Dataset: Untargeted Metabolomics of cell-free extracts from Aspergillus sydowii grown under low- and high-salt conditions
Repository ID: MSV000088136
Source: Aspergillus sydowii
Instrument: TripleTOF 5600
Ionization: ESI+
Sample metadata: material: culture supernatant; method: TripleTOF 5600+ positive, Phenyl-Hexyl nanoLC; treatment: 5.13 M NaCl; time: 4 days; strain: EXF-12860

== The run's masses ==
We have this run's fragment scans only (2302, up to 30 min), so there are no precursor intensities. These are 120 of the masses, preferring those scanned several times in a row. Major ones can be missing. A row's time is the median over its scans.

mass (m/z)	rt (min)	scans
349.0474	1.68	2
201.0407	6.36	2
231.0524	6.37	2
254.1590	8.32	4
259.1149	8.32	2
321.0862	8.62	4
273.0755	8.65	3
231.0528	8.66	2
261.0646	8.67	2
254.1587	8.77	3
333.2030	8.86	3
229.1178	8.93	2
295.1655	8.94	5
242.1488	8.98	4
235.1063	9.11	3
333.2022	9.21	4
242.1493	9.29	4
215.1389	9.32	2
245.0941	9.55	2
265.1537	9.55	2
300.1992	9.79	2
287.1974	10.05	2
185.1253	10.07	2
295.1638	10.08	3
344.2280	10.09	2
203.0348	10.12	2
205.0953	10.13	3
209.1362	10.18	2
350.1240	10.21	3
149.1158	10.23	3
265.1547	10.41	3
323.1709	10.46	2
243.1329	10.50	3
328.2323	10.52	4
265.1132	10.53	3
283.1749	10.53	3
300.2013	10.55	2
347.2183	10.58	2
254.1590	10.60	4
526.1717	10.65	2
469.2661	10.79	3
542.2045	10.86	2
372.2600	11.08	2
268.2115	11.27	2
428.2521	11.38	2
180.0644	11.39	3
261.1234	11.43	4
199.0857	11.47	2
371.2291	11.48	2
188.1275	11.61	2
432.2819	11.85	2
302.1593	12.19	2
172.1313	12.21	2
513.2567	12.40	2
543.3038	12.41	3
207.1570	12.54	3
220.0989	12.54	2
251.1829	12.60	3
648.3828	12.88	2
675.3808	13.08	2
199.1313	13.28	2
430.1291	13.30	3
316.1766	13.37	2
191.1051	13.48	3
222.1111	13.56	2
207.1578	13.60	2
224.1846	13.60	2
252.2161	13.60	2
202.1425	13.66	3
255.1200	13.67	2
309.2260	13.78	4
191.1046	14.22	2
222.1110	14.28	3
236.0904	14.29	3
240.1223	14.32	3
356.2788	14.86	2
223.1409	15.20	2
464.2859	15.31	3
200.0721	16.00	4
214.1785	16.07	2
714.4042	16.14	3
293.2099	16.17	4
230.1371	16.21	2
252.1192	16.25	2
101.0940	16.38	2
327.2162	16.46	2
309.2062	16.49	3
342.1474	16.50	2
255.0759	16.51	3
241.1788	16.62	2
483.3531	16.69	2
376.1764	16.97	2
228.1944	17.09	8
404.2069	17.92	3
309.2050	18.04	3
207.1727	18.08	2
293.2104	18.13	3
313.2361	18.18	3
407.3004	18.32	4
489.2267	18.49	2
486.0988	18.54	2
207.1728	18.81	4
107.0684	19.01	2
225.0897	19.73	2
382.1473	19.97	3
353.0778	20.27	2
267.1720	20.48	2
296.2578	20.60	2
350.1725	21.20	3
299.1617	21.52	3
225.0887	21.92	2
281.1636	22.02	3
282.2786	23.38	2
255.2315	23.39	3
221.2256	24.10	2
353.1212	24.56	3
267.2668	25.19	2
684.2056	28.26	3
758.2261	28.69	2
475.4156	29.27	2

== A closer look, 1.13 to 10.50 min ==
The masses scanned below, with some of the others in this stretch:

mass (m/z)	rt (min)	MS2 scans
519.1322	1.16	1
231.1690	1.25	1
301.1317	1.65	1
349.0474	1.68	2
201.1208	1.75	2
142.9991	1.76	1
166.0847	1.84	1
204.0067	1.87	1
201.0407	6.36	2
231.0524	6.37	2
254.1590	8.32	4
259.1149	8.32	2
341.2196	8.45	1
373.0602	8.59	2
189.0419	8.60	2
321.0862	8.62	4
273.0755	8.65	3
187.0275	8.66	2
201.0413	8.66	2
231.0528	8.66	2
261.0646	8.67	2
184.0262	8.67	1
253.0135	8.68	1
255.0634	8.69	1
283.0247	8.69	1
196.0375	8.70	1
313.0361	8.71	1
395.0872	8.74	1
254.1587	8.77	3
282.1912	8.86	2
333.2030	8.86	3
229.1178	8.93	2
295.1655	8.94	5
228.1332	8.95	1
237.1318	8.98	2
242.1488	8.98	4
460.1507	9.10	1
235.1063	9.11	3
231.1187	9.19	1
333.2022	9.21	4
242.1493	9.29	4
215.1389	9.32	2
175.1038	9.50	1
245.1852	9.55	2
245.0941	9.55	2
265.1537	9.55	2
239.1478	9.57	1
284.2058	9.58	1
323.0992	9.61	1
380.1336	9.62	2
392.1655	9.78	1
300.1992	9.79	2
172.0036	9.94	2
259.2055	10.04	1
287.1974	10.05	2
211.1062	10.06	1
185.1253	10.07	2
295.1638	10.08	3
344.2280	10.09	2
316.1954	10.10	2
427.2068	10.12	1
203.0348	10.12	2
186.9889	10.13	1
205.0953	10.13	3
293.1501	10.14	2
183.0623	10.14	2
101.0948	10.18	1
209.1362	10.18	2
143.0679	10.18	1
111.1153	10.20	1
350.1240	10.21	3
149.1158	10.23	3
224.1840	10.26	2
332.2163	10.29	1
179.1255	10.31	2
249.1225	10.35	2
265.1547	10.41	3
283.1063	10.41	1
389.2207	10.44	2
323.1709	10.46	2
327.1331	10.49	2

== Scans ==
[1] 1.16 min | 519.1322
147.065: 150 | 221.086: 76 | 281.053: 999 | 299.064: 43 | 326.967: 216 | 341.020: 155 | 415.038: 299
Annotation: Reads as siloxane background ion.

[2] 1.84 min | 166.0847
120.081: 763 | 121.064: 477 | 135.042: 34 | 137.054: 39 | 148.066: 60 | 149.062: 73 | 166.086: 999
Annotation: C9H12NO2+; most likely C9H11NO2 as [M+H]+. No structure assigned.
Annotated peaks: 120.081 C8H10N+; 121.064 C8H9O+; 149.062 C9H9O2+; 166.086 precursor

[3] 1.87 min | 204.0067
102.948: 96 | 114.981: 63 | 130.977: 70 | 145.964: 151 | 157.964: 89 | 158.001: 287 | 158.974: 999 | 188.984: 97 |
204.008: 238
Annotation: Reads as inorganic or metal-containing ion.

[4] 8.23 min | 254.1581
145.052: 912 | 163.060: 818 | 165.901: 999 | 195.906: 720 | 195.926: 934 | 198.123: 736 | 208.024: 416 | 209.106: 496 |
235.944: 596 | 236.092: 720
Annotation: Ion formula probably C10H24NO6+. A better scan would help confirm this. Much of the strong signal is not assigned to this ion.

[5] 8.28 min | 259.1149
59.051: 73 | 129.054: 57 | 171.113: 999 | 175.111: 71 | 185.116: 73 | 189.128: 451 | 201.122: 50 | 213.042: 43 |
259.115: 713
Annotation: Composition C10H20NaO6+; not identified further. Another ion of the same compound would help confirm this. Much of the strong signal is not assigned to this ion.

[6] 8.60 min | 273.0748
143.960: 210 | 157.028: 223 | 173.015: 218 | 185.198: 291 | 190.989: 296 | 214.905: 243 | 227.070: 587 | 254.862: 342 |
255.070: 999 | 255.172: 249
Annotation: Ion formula probably C15H13O5+.

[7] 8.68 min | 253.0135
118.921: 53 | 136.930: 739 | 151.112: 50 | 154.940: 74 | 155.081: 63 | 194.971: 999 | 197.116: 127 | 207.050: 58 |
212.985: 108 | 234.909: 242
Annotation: Reads as inorganic or metal-containing ion.

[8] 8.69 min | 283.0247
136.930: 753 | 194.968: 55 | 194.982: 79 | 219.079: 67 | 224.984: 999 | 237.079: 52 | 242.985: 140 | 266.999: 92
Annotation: Reads as inorganic or metal-containing ion.

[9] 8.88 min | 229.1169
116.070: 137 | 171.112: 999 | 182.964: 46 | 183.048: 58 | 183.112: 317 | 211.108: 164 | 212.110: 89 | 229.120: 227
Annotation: C10H17N2O4+; most likely C10H16N2O4 as [M+H]+. No structure assigned.
Annotated peaks: 116.070 C5H10NO2+; 171.112 C8H15N2O2+; 183.112 C9H15N2O2+; 211.108 C10H15N2O3+; 229.120 precursor

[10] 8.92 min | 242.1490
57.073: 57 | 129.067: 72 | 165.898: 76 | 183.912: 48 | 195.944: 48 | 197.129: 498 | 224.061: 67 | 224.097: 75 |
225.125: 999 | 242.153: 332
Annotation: Tentatively CC(C)CC1NC(=O)C(CCC(N)=O)NC1=O or a related isomer (C11H19N3O3, [M+H]+). Class: Carboxylic acids and derivatives.
Annotated peaks: 129.067 C5H9N2O2+; 197.129 C10H17N2O2+; 225.125 C11H17N2O3+; 242.153 precursor

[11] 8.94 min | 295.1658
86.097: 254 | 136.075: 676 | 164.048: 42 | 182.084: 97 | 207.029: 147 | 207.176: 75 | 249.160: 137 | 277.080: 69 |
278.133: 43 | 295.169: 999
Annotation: C15H23N2O4+; most likely C15H22N2O4 as [M+H]+. No structure assigned.
Annotated peaks: 86.097 C5H12N+; 136.075 C8H10NO+; 207.176 C14H23O+; 249.160 C14H21N2O2+; 295.169 precursor
Structure candidates for C15H22N2O4 [M+H]+, most likely first: 19% H-Tyr-Ile-OH, CCC(C)C(NC(=O)C(N)Cc1ccc(O)cc1)C(=O)O; 8% H-Tyr-Leu-OH, CC(C)CC(NC(=O)C(N)Cc1ccc(O)cc1)C(=O)O; 5% H-Leu-Tyr-OH, CC(C)CC(N)C(=O)NC(Cc1ccc(O)cc1)C(=O)O; 68% something else

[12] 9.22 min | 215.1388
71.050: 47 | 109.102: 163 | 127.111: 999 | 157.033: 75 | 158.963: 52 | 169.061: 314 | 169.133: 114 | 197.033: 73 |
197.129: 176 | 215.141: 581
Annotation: C10H19N2O3+; most likely C10H18N2O3 as [M+H]+. No structure assigned.
Annotated peaks: 71.050 C4H7O+; 109.102 C8H13+; 127.111 C8H15O+; 169.133 C9H17N2O+; 197.129 C10H17N2O2+; 215.141 precursor

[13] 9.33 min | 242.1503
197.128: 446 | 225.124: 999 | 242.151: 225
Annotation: [M+H]+ of C11H19N3O3; probably CC(C)CC1NC(=O)C(CCC(N)=O)NC1=O or a near isomer. Class: Carboxylic acids and derivatives.
Annotated peaks: 197.128 C10H17N2O2+; 225.124 C11H17N2O3+; 242.151 precursor

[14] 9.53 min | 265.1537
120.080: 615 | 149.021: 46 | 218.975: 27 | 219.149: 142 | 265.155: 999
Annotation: Ion formula probably C14H21N2O3+.
Annotated peaks: 120.080 C8H10N+; 219.149 C13H19N2O+; 265.155 precursor

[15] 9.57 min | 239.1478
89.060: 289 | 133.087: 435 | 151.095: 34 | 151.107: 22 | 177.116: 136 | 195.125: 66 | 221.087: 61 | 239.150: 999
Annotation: pentaethylene glycol, OCCOCCOCCOCCOCCO; C10H22O6, [M+H]+. No standard was run. Class: Organooxygen compounds.
Annotated peaks: 89.060 C4H9O2+ from *CCOCCO; 133.087 C6H13O3+ from *CCOCCOCCO; 151.095 C6H15O4+ from *OCCOCCOCCO; 195.125 C8H19O5+; 239.150 precursor
Structure candidates for C10H22O6 [M+H]+, most likely first: 91% pentaethylene glycol, OCCOCCOCCOCCOCCO; 9% something else

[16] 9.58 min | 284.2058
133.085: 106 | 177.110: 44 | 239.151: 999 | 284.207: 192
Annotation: Ion formula probably C12H30NO6+.
Annotated peaks: 133.085 C6H13O3+; 239.151 C10H23O6+; 284.207 precursor

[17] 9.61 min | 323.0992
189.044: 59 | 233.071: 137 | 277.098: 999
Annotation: Reads as metal adduct ion.

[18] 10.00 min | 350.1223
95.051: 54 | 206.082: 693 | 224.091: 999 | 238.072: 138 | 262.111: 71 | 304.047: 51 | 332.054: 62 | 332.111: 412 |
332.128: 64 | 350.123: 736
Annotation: C17H20NO7+; most likely C17H19NO7 as [M+H]+. No structure assigned.
Annotated peaks: 95.051 C6H7O+; 206.082 C11H12NO3+; 224.091 C11H14NO4+; 238.072 C11H12NO5+; 332.111 C17H18NO6+; 350.123 precursor

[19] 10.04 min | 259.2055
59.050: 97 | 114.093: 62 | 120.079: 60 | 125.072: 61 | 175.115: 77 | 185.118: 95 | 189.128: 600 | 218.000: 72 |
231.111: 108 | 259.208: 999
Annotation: Ion formula probably C18H27O+.
Annotated peaks: 59.050 C3H7O+; 189.128 C13H17O+; 259.208 precursor
Structure candidates for C18H26O [M+H]+, most likely first: 38% Versalide, CCc1cc2c(cc1C(C)=O)C(C)(C)CCC2(C)C; 62% something else

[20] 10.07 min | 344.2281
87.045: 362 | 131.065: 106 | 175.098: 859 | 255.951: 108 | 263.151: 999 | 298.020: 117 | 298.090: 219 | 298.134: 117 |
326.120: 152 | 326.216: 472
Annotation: Composition C14H34NO8+; not identified further. Class: Organooxygen compounds.
Annotated peaks: 87.045 C4H7O2+; 175.098 C8H15O4+; 263.151 C12H23O6+; 326.216 C14H32NO7+

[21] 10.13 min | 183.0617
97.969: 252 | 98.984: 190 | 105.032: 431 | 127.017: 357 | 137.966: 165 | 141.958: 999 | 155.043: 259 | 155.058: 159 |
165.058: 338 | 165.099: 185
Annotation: Ion formula probably C7H12NaO4+.

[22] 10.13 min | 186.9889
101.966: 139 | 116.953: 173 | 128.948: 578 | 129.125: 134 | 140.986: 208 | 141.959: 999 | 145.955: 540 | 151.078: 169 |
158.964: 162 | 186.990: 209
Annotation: Reads as inorganic or metal-containing ion.

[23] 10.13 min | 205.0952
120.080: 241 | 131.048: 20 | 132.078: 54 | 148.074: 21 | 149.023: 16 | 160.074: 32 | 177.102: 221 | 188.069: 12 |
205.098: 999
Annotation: C11H13N2O2+; most likely C11H12N2O2 as [M+H]+. No structure assigned.
Annotated peaks: 120.080 C8H10N+; 131.048 C9H7O+; 148.074 C9H10NO+; 160.074 C10H10NO+; 177.102 C10H13N2O+; 188.069 C11H10NO2+; 205.098 precursor
Structure candidates for C11H12N2O2 [M+H]+, most likely first: 8% O=C1CNC(=O)C(Cc2ccccc2)N1; 4% 3-methyl-3-phenylpiperazine-2,6-dione, CC1(c2ccccc2)NCC(=O)NC1=O; 88% something else

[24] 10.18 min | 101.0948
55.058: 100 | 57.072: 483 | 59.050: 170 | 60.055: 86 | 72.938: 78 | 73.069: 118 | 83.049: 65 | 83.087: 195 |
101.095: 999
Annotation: C6H13O+; most likely C6H12O as [M+H]+. No structure assigned.
Annotated peaks: 57.072 C4H9+; 59.050 C3H7O+; 83.087 C6H11+; 101.095 precursor
Structure candidates for C6H12O [M+H]+, most likely first: 10% 2-Methylpentanal, CCCC(C)C=O; 10% 1-ethyl-2-methylcyclopropan-1-ol, CCC1(O)CC1C; 10% n-Butyl vinyl ether, C=COCCCC; 9% 1,2,3-trimethylcyclopropan-1-ol, CC1C(C)C1(C)O; 5% 4-methylpentanal, CC(C)CCC=O; 56% something else

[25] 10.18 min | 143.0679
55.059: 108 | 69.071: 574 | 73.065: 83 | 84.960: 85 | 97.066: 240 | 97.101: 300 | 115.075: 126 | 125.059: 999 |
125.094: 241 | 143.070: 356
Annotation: Composition C7H11O3+; not identified further.
Annotated peaks: 69.071 C5H9+; 73.065 C4H9O+; 97.066 C6H9O+; 115.075 C6H11O2+; 125.059 C7H9O2+; 143.070 precursor

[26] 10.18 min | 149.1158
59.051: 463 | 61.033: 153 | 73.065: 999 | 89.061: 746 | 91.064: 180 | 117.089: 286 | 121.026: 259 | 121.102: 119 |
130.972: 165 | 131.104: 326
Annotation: C7H17O3+; most likely C7H16O3 as [M+H]+. No structure assigned.
Annotated peaks: 59.051 C3H7O+; 73.065 C4H9O+; 89.061 C4H9O2+

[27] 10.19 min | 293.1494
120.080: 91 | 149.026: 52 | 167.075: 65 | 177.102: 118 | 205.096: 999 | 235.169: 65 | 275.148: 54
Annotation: Ion formula probably C15H21N2O4+.
Annotated peaks: 120.080 C8H10N+; 177.102 C10H13N2O+; 205.096 C11H13N2O2+

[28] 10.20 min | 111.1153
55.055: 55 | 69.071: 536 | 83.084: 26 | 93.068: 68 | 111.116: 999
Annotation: Composition C8H15+; not identified further.
Annotated peaks: 55.055 C4H7+; 69.071 C5H9+; 83.084 C6H11+; 111.116 precursor

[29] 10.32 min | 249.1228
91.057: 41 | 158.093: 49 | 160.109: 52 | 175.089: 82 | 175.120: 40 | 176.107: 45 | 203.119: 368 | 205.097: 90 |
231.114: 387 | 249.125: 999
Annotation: Likely calcium adduct ion: CaC9H23NO4+.

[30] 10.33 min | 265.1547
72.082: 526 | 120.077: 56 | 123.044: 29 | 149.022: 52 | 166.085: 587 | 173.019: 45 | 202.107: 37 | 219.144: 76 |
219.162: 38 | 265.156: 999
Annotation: [M+H]+ of C14H20N2O3; probably Valylphenylalanine, CC(C)C(N)C(=O)NC(Cc1ccccc1)C(=O)O or a near isomer. Class: Carboxylic acids and derivatives.
Annotated peaks: 72.082 C4H10N+; 123.044 C7H7O2+; 166.085 C9H12NO2+; 265.156 precursor

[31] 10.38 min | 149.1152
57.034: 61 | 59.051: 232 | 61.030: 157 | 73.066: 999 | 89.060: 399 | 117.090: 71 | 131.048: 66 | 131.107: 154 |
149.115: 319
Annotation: C7H17O3+; most likely C7H16O3 as [M+H]+. No structure assigned. Class: Organooxygen compounds.
Annotated peaks: 57.034 C3H5O+; 59.051 C3H7O+; 61.030 C2H5O2+; 73.066 C4H9O+; 89.060 C4H9O2+; 117.090 C6H13O2+; 131.107 C7H15O2+

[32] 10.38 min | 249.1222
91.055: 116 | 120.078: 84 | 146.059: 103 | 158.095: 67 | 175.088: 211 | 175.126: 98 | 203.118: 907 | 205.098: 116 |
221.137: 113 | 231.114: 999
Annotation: Likely calcium adduct ion: CaC9H23NO4+.

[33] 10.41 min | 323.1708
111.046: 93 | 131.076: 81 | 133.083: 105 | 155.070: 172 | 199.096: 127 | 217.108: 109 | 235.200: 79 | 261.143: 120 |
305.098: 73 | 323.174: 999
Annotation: Ion formula probably C14H27O8+.

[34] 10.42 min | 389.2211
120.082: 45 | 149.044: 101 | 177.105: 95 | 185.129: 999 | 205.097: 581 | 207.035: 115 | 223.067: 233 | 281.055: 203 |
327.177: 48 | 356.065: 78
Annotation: Ion formula probably C20H29N4O4+.
Annotated peaks: 120.082 C8H10N+; 149.044 C6H5N4O+; 177.105 C10H13N2O+; 185.129 C9H17N2O2+; 205.097 C11H13N2O2+

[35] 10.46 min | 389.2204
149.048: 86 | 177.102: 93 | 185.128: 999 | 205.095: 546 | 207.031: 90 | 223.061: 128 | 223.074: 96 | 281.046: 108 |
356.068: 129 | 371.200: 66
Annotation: Ion formula probably C20H29N4O4+.
Annotated peaks: 177.102 C10H13N2O+; 185.128 C9H17N2O2+; 223.074 C10H11N2O4+

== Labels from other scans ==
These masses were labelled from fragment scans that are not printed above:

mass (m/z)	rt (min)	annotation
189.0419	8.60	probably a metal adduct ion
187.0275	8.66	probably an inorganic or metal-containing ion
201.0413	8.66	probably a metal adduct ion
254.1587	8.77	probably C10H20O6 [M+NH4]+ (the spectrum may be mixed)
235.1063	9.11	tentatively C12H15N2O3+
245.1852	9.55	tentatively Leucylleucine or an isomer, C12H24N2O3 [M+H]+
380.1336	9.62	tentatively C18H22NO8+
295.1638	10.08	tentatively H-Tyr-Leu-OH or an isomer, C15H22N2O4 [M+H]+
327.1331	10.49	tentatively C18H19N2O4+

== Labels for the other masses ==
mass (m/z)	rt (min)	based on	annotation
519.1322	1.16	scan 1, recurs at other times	probably a siloxane background ion (perhaps background, or a peak's tail)
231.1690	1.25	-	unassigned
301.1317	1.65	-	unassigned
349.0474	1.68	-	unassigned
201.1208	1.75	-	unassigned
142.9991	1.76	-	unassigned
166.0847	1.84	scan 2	probably C9H11NO2 [M+H]+
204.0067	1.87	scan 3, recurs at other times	probably an inorganic or metal-containing ion (perhaps background, or a peak's tail)
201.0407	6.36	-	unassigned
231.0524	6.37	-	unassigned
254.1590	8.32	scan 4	tentatively C10H24NO6+ (the spectrum may be mixed)
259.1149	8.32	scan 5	probably C10H20NaO6+ (the spectrum may be mixed)
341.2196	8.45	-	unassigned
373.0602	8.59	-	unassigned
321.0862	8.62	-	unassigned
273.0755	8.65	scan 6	tentatively C15H13O5+
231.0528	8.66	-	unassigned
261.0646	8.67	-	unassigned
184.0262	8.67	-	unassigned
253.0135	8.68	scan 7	probably an inorganic or metal-containing ion
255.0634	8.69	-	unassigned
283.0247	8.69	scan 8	probably an inorganic or metal-containing ion
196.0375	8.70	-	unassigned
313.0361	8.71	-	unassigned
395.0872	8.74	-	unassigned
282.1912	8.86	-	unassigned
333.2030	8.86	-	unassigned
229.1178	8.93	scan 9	probably C10H16N2O4 [M+H]+
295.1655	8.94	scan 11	probably C15H22N2O4 [M+H]+
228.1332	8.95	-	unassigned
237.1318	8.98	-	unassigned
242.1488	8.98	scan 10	tentatively CC(C)CC1NC(=O)C(CCC(N)=O)NC1=O or an isomer, C11H19N3O3 [M+H]+
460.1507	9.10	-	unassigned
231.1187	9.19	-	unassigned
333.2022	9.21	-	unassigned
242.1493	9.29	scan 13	likely CC(C)CC1NC(=O)C(CCC(N)=O)NC1=O or an isomer, C11H19N3O3 [M+H]+
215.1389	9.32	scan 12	probably C10H18N2O3 [M+H]+
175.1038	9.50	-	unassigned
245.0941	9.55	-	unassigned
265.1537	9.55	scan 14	tentatively C14H21N2O3+
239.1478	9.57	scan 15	pentaethylene glycol, C10H22O6 [M+H]+, usually a lab contaminant
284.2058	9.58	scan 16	tentatively C12H30NO6+, in a PEG-type series, so probably a contaminant
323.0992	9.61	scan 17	probably a metal adduct ion
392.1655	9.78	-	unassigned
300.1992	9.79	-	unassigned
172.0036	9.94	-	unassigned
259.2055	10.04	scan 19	tentatively C18H27O+
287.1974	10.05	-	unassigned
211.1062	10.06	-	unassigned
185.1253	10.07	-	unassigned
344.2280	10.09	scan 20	C14H34NO8+
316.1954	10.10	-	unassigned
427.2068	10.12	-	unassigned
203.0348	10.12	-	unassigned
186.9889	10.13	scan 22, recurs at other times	probably an inorganic or metal-containing ion (perhaps background, or a peak's tail)
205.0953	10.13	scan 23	probably C11H12N2O2 [M+H]+
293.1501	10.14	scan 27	tentatively C15H21N2O4+
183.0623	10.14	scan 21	tentatively C7H12NaO4+
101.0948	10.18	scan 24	probably C6H12O [M+H]+
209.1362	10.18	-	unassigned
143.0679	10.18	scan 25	C7H11O3+
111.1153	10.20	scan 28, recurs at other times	C8H15+ (perhaps background, or a peak's tail)
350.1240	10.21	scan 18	probably C17H19NO7 [M+H]+
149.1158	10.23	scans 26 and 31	probably C7H16O3 [M+H]+
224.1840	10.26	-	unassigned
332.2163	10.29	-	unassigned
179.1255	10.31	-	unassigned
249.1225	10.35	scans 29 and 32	probably a calcium adduct ion
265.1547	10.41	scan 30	likely Valylphenylalanine or an isomer, C14H20N2O3 [M+H]+
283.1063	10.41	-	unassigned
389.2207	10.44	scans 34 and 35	tentatively C20H29N4O4+
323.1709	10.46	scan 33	tentatively C14H27O8+, in a PEG-type series, so probably a contaminant